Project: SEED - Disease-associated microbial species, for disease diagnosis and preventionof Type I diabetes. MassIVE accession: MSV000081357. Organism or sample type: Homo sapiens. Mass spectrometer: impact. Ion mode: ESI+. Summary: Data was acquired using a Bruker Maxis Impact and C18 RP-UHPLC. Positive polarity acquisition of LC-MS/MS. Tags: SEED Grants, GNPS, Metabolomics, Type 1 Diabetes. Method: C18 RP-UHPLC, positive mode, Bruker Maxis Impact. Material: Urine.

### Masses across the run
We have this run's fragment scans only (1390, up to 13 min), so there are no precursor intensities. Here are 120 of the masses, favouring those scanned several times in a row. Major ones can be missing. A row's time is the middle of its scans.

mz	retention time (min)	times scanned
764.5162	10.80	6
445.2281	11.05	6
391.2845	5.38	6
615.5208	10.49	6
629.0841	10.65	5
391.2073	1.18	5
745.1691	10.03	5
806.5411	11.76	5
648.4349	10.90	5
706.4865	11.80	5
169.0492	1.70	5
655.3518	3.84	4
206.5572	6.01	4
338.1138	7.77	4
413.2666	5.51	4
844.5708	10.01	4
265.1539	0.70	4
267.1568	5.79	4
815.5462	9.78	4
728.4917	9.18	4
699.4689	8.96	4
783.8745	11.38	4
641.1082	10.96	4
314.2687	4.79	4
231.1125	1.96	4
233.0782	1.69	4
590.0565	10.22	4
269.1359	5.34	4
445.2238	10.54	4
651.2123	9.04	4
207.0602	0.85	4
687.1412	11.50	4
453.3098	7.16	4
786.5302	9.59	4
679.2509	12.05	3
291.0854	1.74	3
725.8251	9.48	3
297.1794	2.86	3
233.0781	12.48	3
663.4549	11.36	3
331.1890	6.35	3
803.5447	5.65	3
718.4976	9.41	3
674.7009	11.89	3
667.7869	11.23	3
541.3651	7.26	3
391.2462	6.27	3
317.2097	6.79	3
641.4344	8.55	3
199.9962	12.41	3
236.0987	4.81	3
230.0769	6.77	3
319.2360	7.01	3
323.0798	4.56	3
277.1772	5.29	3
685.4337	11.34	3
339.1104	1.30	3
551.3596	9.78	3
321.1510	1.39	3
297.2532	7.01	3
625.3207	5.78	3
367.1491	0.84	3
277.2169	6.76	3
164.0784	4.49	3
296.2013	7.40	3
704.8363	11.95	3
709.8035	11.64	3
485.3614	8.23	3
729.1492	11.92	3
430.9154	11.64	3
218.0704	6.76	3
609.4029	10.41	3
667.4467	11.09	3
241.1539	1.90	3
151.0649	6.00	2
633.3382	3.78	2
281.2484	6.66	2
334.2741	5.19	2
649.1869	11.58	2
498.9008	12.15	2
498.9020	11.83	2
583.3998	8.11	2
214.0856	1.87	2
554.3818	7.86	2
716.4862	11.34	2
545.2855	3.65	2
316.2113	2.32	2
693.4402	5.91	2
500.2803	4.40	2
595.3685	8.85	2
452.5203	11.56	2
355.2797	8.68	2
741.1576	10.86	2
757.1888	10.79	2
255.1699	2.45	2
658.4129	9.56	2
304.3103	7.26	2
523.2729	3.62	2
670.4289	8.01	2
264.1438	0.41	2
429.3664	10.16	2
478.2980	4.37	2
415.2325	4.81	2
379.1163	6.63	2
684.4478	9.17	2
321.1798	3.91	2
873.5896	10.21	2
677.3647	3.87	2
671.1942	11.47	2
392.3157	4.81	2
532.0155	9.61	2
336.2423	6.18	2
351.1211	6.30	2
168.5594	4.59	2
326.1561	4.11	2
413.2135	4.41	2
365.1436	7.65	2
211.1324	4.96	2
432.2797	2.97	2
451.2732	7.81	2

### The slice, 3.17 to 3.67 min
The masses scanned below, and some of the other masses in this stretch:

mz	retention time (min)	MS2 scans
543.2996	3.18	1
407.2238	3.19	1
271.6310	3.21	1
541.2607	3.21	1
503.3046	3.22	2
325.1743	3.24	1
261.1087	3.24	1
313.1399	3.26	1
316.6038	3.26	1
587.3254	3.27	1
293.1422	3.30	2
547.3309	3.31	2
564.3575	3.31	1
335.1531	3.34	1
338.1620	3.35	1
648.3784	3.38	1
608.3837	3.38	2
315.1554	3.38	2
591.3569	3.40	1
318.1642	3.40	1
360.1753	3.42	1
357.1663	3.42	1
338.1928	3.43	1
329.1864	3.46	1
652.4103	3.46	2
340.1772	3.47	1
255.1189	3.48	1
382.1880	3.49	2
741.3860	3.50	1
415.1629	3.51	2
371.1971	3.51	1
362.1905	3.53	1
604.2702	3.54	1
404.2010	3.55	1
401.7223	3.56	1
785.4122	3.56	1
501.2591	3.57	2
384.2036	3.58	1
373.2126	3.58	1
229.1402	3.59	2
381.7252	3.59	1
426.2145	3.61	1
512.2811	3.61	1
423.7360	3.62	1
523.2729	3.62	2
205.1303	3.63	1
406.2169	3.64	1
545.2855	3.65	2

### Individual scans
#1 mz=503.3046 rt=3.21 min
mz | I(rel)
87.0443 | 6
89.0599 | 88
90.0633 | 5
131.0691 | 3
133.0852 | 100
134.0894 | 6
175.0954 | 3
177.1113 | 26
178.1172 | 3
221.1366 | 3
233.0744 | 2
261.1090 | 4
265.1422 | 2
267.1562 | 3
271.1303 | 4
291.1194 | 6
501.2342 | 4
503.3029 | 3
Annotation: [M+H]+, C22H46O12, OCCOCCOCCOCCOCCOCCOCCOCCOCCOCCOCCO, undecaethylene glycol [level 2]. Belongs to Organic oxygen compounds / Organooxygen compounds.
Peak formulas, by exact mass:
m/z 503.3029 C22H47O12+ (precursor)
m/z 221.1366 C10H21O5+ from *CCOCCOCCOCCOCCO
m/z 177.1113 C8H17O4+ from *CCOCCOCCOCCO
m/z 175.0954 C8H15O4+
m/z 133.0852 C6H13O3+ from *CCOCCOCCO
m/z 131.0691 C6H11O3+
m/z 89.0599 C4H9O2+ from *CCOCCO
m/z 87.0443 C4H7O2+

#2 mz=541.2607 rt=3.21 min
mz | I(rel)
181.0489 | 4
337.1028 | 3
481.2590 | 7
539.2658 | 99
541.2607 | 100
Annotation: Elutes with scan 1, and together they fit one molecule, C22H46O12, as [M+H]+ there and [M+K]+ here. The ion is then C22H46KO12+.

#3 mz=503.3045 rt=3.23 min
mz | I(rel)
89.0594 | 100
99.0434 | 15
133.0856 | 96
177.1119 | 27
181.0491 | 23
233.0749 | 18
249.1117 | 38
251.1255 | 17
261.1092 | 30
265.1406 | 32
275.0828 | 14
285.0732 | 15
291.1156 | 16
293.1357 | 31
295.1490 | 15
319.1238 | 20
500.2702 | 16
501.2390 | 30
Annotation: [M+H]+ of C22H46O12, probably undecaethylene glycol, OCCOCCOCCOCCOCCOCCOCCOCCOCCOCCOCCO.

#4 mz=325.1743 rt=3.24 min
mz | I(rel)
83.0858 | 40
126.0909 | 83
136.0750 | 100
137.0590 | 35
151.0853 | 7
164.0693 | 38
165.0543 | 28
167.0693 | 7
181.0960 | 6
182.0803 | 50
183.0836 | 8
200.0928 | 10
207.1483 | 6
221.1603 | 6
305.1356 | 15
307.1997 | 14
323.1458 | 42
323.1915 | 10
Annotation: Best ion formula, uncertain: C16H25N2O5+. The call may need more than this one scan. (p = 0.68).
Peak formulas, by exact mass:
m/z 207.1483 C12H19N2O+
m/z 200.0928 C9H14NO4+
m/z 182.0803 C9H12NO3+
m/z 181.0960 C9H13N2O2+
m/z 167.0693 C9H11O3+
m/z 165.0543 C9H9O3+
m/z 164.0693 C9H10NO2+
m/z 151.0853 C8H11N2O+
m/z 137.0590 C8H9O2+
m/z 136.0750 C8H10NO+
m/z 126.0909 C7H12NO+
m/z 83.0858 C6H11+

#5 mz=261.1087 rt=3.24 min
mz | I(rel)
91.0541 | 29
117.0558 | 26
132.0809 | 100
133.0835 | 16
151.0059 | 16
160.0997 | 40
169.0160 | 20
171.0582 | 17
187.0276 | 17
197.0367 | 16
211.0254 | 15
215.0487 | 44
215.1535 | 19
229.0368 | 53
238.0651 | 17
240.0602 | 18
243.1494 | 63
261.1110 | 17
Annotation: By mass alone: 91.0541 C7H7+. Commonly read as 91.0541 (benzyl or tropylium), though other structures fit.

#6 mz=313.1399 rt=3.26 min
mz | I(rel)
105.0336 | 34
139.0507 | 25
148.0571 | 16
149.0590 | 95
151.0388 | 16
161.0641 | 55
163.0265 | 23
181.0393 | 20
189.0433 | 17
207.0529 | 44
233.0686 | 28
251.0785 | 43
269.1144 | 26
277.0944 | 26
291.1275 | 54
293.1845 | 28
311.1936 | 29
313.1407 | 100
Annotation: Probably not a sample metabolite as such: calcium adduct ion, CaC14H27NO2S+. (p = 0.50)

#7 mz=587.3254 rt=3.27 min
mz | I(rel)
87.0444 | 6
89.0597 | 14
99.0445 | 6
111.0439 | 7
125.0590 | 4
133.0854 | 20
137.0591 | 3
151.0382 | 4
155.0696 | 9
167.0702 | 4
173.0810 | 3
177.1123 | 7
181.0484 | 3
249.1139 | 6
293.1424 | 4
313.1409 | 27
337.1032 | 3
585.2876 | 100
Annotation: Best ion formula, uncertain: C26H51O14+. Much of the strong signal is not assigned to this ion.

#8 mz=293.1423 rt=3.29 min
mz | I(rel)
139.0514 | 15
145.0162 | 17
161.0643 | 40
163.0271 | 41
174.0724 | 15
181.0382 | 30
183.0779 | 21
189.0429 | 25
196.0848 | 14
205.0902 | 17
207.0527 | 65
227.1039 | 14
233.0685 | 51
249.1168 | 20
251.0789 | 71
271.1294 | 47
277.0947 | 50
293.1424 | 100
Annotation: Probably not a sample metabolite as such: calcium adduct ion, CaC15H25O3+. (p = 0.55)

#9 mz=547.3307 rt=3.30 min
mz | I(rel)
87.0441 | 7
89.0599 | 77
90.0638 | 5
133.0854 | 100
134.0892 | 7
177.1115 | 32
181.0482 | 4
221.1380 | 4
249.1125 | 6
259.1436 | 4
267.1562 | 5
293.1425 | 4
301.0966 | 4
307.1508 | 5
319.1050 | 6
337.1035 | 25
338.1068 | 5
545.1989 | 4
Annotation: [M+H]+ of C24H50O13, probably dodecaethylene glycol, OCCOCCOCCOCCOCCOCCOCCOCCOCCOCCOCCOCCO. (p = 0.77). Likely class: Organooxygen compounds.
Ranked candidates for C24H50O13 [M+H]+:
dodecaethylene glycol, OCCOCCOCCOCCOCCOCCOCCOCCOCCOCCOCCOCCO 0.77
other 0.23
Peak formulas, by exact mass:
m/z 249.1125 C14H17O4+
m/z 181.0482 C9H9O4+
m/z 177.1115 C8H17O4+ from *CCOCCOCCOCCO
m/z 133.0854 C6H13O3+ from *CCOCCOCCO
m/z 89.0599 C4H9O2+ from *CCOCCO
m/z 87.0441 C4H7O2+

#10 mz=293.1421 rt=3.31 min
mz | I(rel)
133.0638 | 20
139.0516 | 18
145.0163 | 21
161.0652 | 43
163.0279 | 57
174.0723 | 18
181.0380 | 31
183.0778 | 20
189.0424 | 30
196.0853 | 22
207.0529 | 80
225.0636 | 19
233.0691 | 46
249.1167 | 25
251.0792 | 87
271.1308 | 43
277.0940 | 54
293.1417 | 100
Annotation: Probably not a sample metabolite as such: calcium adduct ion, CaC15H25O3+. (p = 0.55)

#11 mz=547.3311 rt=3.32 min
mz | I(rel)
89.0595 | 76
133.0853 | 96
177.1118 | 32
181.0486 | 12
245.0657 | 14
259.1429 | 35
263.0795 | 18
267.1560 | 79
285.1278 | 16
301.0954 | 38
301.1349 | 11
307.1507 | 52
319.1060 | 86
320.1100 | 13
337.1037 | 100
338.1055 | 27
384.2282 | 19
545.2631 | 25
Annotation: Ion formula C24H51O13+; adduct and structure open. Much of the strong signal is not assigned to this ion.

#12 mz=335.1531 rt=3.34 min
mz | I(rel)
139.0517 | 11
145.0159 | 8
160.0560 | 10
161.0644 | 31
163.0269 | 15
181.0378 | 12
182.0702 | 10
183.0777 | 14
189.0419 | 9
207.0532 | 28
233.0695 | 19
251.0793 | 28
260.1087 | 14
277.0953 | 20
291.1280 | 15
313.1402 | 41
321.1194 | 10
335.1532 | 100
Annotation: Likely metal adduct ion. (p = 0.70)

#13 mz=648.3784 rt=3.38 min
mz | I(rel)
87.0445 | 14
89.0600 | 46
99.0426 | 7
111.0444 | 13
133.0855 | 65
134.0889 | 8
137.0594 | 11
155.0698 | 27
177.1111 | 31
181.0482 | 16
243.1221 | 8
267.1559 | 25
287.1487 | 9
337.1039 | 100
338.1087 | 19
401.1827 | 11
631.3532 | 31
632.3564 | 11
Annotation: Likely formula C28H54O15 ([M+NH4]+, ion C28H58NO15+). (p = 0.72).
Ranked candidates for C28H54O15 [M+NH4]+:
O=C(O)CCCCC(=O)OCCOCCOCCOCCOCCOCCOCCOCCOCCOCCOCCO 0.04
OCCOCCOCCOCCOCCOCCOC1COC2C(OCCOCCOCCOCCOCCO)COC12 (in silico) 0.03
O=C(CCCCC(=O)OCCOCCOCCOCCOCCOCCO)OCCOCCOCCOCCOCCO (in silico) 0.03
other 0.90
Peak formulas, by exact mass:
m/z 631.3532 C28H55O15+ (NH3 lost)
m/z 287.1487 C14H23O6+
m/z 243.1221 C12H19O5+
m/z 181.0482 C9H9O4+
m/z 177.1111 C8H17O4+
m/z 155.0698 C8H11O3+
m/z 137.0594 C8H9O2+
m/z 133.0855 C6H13O3+
m/z 111.0444 C6H7O2+
m/z 89.0600 C4H9O2+
m/z 87.0445 C4H7O2+

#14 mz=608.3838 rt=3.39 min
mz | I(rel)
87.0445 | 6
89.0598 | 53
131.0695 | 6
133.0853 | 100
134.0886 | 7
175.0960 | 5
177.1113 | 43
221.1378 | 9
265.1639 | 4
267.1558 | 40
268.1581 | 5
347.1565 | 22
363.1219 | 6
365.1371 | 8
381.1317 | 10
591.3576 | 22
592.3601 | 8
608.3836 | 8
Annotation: Tentative: HO-PEG13-OH (C26H54O14, [M+NH4]+), C(COCCOCCOCCOCCOCCOCCOCCO)OCCOCCOCCOCCOCCO, or a close isomer.
Peak formulas, by exact mass:
m/z 608.3836 C26H58NO14+ (precursor)
m/z 265.1639 C12H25O6+
m/z 221.1378 C10H21O5+
m/z 177.1113 C8H17O4+
m/z 133.0853 C6H13O3+
m/z 89.0598 C4H9O2+
m/z 87.0445 C4H7O2+

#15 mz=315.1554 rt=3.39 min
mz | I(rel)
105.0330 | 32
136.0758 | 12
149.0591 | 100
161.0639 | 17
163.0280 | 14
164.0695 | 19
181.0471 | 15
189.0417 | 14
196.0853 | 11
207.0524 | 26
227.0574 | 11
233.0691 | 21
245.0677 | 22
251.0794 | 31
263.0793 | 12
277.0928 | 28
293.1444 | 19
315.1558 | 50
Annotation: Best ion formula, uncertain: C17H24NaO4+. Much of the strong signal is not assigned to this ion.

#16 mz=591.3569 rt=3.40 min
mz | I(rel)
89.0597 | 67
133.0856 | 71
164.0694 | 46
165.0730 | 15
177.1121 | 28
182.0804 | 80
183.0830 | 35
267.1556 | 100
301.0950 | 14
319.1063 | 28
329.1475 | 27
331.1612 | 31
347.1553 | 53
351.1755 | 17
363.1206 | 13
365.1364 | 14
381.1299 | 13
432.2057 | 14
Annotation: Appears at about the same time as scan 14, and the two masses fit one molecule, C26H54O14, as [M+NH4]+ there and [M+H]+ here. So this ion is probably C26H55O14+.

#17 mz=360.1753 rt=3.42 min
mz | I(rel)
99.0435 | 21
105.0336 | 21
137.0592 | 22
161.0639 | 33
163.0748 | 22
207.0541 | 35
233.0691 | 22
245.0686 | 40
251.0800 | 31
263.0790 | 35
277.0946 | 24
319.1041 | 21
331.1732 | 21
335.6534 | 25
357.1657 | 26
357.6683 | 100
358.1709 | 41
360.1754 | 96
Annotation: Likely metal adduct ion. (p = 0.55)

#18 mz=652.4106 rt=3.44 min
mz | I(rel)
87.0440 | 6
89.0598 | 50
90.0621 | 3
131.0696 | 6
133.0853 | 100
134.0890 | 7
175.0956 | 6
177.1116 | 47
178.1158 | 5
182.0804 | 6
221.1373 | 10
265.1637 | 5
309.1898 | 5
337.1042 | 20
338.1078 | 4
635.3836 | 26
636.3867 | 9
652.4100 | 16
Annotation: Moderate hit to HO-PEG14-OH, OCCOCCOCCOCCOCCOCCOCCOCCOCCOCCOCCOCCOCCOCCO; C28H58O15 as [M+NH4]+. The formula is firmer than the structure.
Peak formulas, by exact mass:
m/z 652.4100 C28H62NO15+ (precursor)
m/z 221.1373 C10H21O5+
m/z 177.1116 C8H17O4+
m/z 175.0956 C8H15O4+
m/z 133.0853 C6H13O3+
m/z 131.0696 C6H11O3+
m/z 89.0598 C4H9O2+
m/z 87.0440 C4H7O2+

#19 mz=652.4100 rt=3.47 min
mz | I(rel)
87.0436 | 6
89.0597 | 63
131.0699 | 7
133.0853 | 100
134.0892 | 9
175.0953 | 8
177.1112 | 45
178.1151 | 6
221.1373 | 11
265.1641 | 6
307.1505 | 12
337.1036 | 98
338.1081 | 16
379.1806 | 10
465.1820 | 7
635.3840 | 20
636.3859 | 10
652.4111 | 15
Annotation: Tentatively HO-PEG14-OH, OCCOCCOCCOCCOCCOCCOCCOCCOCCOCCOCCOCCOCCOCCO (C28H58O15, [M+NH4]+). (p = 0.60). Likely class: Organooxygen compounds.
Ranked candidates for C28H58O15 [M+NH4]+:
HO-PEG14-OH, OCCOCCOCCOCCOCCOCCOCCOCCOCCOCCOCCOCCOCCOCCO 0.60
other 0.40
Peak formulas, by exact mass:
m/z 652.4111 C28H62NO15+ (precursor)
m/z 635.3840 C28H59O15+ (NH3 lost)
m/z 265.1641 C12H25O6+
m/z 221.1373 C10H21O5+
m/z 177.1112 C8H17O4+
m/z 175.0953 C8H15O4+
m/z 133.0853 C6H13O3+
m/z 131.0699 C6H11O3+
m/z 89.0597 C4H9O2+
m/z 87.0436 C4H7O2+

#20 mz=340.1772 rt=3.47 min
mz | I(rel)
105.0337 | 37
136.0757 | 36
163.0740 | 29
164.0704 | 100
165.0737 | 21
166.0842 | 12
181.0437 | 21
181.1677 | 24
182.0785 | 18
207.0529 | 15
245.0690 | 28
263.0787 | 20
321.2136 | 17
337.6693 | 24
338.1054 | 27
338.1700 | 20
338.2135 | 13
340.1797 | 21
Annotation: Unassigned.

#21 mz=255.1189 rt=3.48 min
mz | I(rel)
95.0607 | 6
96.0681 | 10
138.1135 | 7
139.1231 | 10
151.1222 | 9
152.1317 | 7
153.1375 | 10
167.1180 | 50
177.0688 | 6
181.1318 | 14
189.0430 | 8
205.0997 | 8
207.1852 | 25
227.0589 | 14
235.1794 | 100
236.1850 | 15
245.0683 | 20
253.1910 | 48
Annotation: Not annotated.

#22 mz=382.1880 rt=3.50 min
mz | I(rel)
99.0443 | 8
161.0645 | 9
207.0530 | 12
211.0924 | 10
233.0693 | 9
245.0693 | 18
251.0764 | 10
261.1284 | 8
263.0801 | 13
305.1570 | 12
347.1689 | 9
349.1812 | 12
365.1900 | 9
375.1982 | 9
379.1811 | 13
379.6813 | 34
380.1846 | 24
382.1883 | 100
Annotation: By mass alone: 99.0443 C5H7O2+.

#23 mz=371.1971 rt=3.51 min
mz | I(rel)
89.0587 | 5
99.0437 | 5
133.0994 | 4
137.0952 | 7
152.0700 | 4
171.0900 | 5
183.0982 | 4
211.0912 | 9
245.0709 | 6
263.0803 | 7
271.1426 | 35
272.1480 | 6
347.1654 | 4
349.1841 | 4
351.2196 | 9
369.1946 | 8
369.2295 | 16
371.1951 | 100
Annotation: By mass alone: 89.0587 C4H9O2+.

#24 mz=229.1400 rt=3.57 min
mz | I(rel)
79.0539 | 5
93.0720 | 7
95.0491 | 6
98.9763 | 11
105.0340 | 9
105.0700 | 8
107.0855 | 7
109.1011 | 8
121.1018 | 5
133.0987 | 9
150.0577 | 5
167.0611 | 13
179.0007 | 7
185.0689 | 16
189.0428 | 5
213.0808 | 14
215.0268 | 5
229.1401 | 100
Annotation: Unknown.

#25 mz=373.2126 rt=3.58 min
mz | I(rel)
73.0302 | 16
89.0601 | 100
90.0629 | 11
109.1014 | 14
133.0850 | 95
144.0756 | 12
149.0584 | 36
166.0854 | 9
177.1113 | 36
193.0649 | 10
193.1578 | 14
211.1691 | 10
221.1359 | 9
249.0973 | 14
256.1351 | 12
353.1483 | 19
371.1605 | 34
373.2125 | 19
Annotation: By mass alone: 144.0756 C5H10N3O2+, 109.1014 C8H13+, 89.0601 C4H9O2+. Commonly read as 89.0601 (polyethylene glycol unit), though other structures fit.

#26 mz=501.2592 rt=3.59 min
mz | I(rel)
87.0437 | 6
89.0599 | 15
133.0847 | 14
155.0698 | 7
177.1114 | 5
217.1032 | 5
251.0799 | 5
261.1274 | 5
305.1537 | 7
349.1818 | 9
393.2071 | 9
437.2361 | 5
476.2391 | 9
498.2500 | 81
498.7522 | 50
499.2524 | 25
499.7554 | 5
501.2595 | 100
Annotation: By mass alone: 89.0599 C4H9O2+, 87.0437 C4H7O2+. Commonly read as 89.0599 (polyethylene glycol unit), though other structures fit.

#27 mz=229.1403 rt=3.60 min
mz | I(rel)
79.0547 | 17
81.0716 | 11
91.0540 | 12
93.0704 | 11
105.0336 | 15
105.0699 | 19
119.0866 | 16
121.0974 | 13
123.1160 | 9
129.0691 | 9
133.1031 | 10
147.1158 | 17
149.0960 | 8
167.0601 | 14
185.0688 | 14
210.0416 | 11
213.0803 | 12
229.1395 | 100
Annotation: No annotation.

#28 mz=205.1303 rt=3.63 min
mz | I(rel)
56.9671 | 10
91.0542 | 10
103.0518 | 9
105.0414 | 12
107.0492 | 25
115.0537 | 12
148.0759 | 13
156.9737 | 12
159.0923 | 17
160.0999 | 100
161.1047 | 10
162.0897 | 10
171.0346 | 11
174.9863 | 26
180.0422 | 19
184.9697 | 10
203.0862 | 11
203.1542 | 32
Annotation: Best ion formula, uncertain: C10H18N2NaO+. This ion alone may not settle the call. Much of the strong signal is not assigned to this ion.

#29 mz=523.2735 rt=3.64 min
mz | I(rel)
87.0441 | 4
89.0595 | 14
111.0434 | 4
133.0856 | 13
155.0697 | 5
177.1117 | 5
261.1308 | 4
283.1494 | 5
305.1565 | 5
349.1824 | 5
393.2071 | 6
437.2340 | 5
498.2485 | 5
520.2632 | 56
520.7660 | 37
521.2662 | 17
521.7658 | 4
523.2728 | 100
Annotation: By mass alone: 89.0595 C4H9O2+, 87.0441 C4H7O2+. Commonly read as 89.0595 (polyethylene glycol unit), though other structures fit.

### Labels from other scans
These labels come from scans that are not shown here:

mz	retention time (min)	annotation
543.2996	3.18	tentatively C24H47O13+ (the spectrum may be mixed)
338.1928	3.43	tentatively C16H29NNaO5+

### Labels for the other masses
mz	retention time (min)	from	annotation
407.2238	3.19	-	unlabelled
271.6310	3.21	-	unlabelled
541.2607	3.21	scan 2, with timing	probably [M+K]+ of the molecule that gives 503.3046 (putatively undecaethylene glycol), usually a lab contaminant
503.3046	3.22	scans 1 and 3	putatively undecaethylene glycol, C22H46O12 [M+H]+, usually a lab contaminant
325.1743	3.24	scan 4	tentatively C16H25N2O5+
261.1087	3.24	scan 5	unlabelled
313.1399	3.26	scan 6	probably a calcium adduct ion
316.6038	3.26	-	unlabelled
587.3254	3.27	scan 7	tentatively C26H51O14+ (the spectrum may be mixed)
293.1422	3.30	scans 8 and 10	probably a calcium adduct ion
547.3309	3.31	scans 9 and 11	likely dodecaethylene glycol, C24H50O13 [M+H]+, usually a lab contaminant
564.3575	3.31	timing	probably [M+NH4]+ of the molecule that gives 547.3309 (likely dodecaethylene glycol), usually a lab contaminant
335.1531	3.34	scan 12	probably a metal adduct ion
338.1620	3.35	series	probably an ethoxylated polymer, one of a series with steps of C2H4O
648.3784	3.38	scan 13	probably C28H54O15 [M+NH4]+
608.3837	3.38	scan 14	tentatively HO-PEG13-OH or an isomer, C26H54O14 [M+NH4]+, usually a lab contaminant
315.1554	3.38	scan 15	tentatively C17H24NaO4+ (the spectrum may be mixed)
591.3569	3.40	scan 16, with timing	probably [M+H]+ of the molecule that gives 608.3837 (tentatively HO-PEG13-OH or an isomer), usually a lab contaminant
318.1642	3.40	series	probably an ethoxylated polymer, one of a series with steps of C2H4O
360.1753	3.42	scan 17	probably a metal adduct ion, in a PEG-type series, so probably a contaminant
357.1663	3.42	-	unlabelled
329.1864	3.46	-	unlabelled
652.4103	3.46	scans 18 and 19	tentatively HO-PEG14-OH or an isomer, C28H58O15 [M+NH4]+, usually a lab contaminant
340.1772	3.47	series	probably an ethoxylated polymer, one of a series with steps of C2H4O
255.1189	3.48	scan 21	unlabelled
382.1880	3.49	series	probably an ethoxylated polymer, one of a series with steps of C2H4O
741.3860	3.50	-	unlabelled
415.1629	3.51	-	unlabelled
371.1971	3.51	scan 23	unlabelled
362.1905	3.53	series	probably an ethoxylated polymer, one of a series with steps of C2H4O
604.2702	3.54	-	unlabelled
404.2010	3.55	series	probably an ethoxylated polymer, one of a series with steps of C2H4O
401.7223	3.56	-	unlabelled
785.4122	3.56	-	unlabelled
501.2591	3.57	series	probably an ethoxylated polymer, one of a series with steps of C2H4O
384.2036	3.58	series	probably an ethoxylated polymer, one of a series with steps of C2H4O
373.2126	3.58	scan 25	unlabelled
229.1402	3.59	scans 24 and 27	unlabelled
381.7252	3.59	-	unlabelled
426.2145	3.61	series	probably an ethoxylated polymer, one of a series with steps of C2H4O
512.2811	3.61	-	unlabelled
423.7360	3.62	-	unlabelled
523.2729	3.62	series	probably an ethoxylated polymer, one of a series with steps of C2H4O
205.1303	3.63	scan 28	tentatively C10H18N2NaO+ (the spectrum may be mixed)
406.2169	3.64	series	probably an ethoxylated polymer, one of a series with steps of C2H4O
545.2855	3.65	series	probably an ethoxylated polymer, one of a series with steps of C2H4O

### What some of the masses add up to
- At 3.22 min, 2 masses probably come from one molecule, putatively undecaethylene glycol (C22H46O12), usually a lab contaminant: 503.3046 [M+H]+ and 541.2607 [M+K]+.
- At 3.31 min, 2 masses probably come from one molecule, likely dodecaethylene glycol (C24H50O13), usually a lab contaminant: 547.3309 [M+H]+ and 564.3575 [M+NH4]+.
- At 3.38 min, 2 masses probably come from one molecule, tentatively HO-PEG13-OH or an isomer (C26H54O14), usually a lab contaminant: 608.3837 [M+NH4]+ and 591.3569 [M+H]+.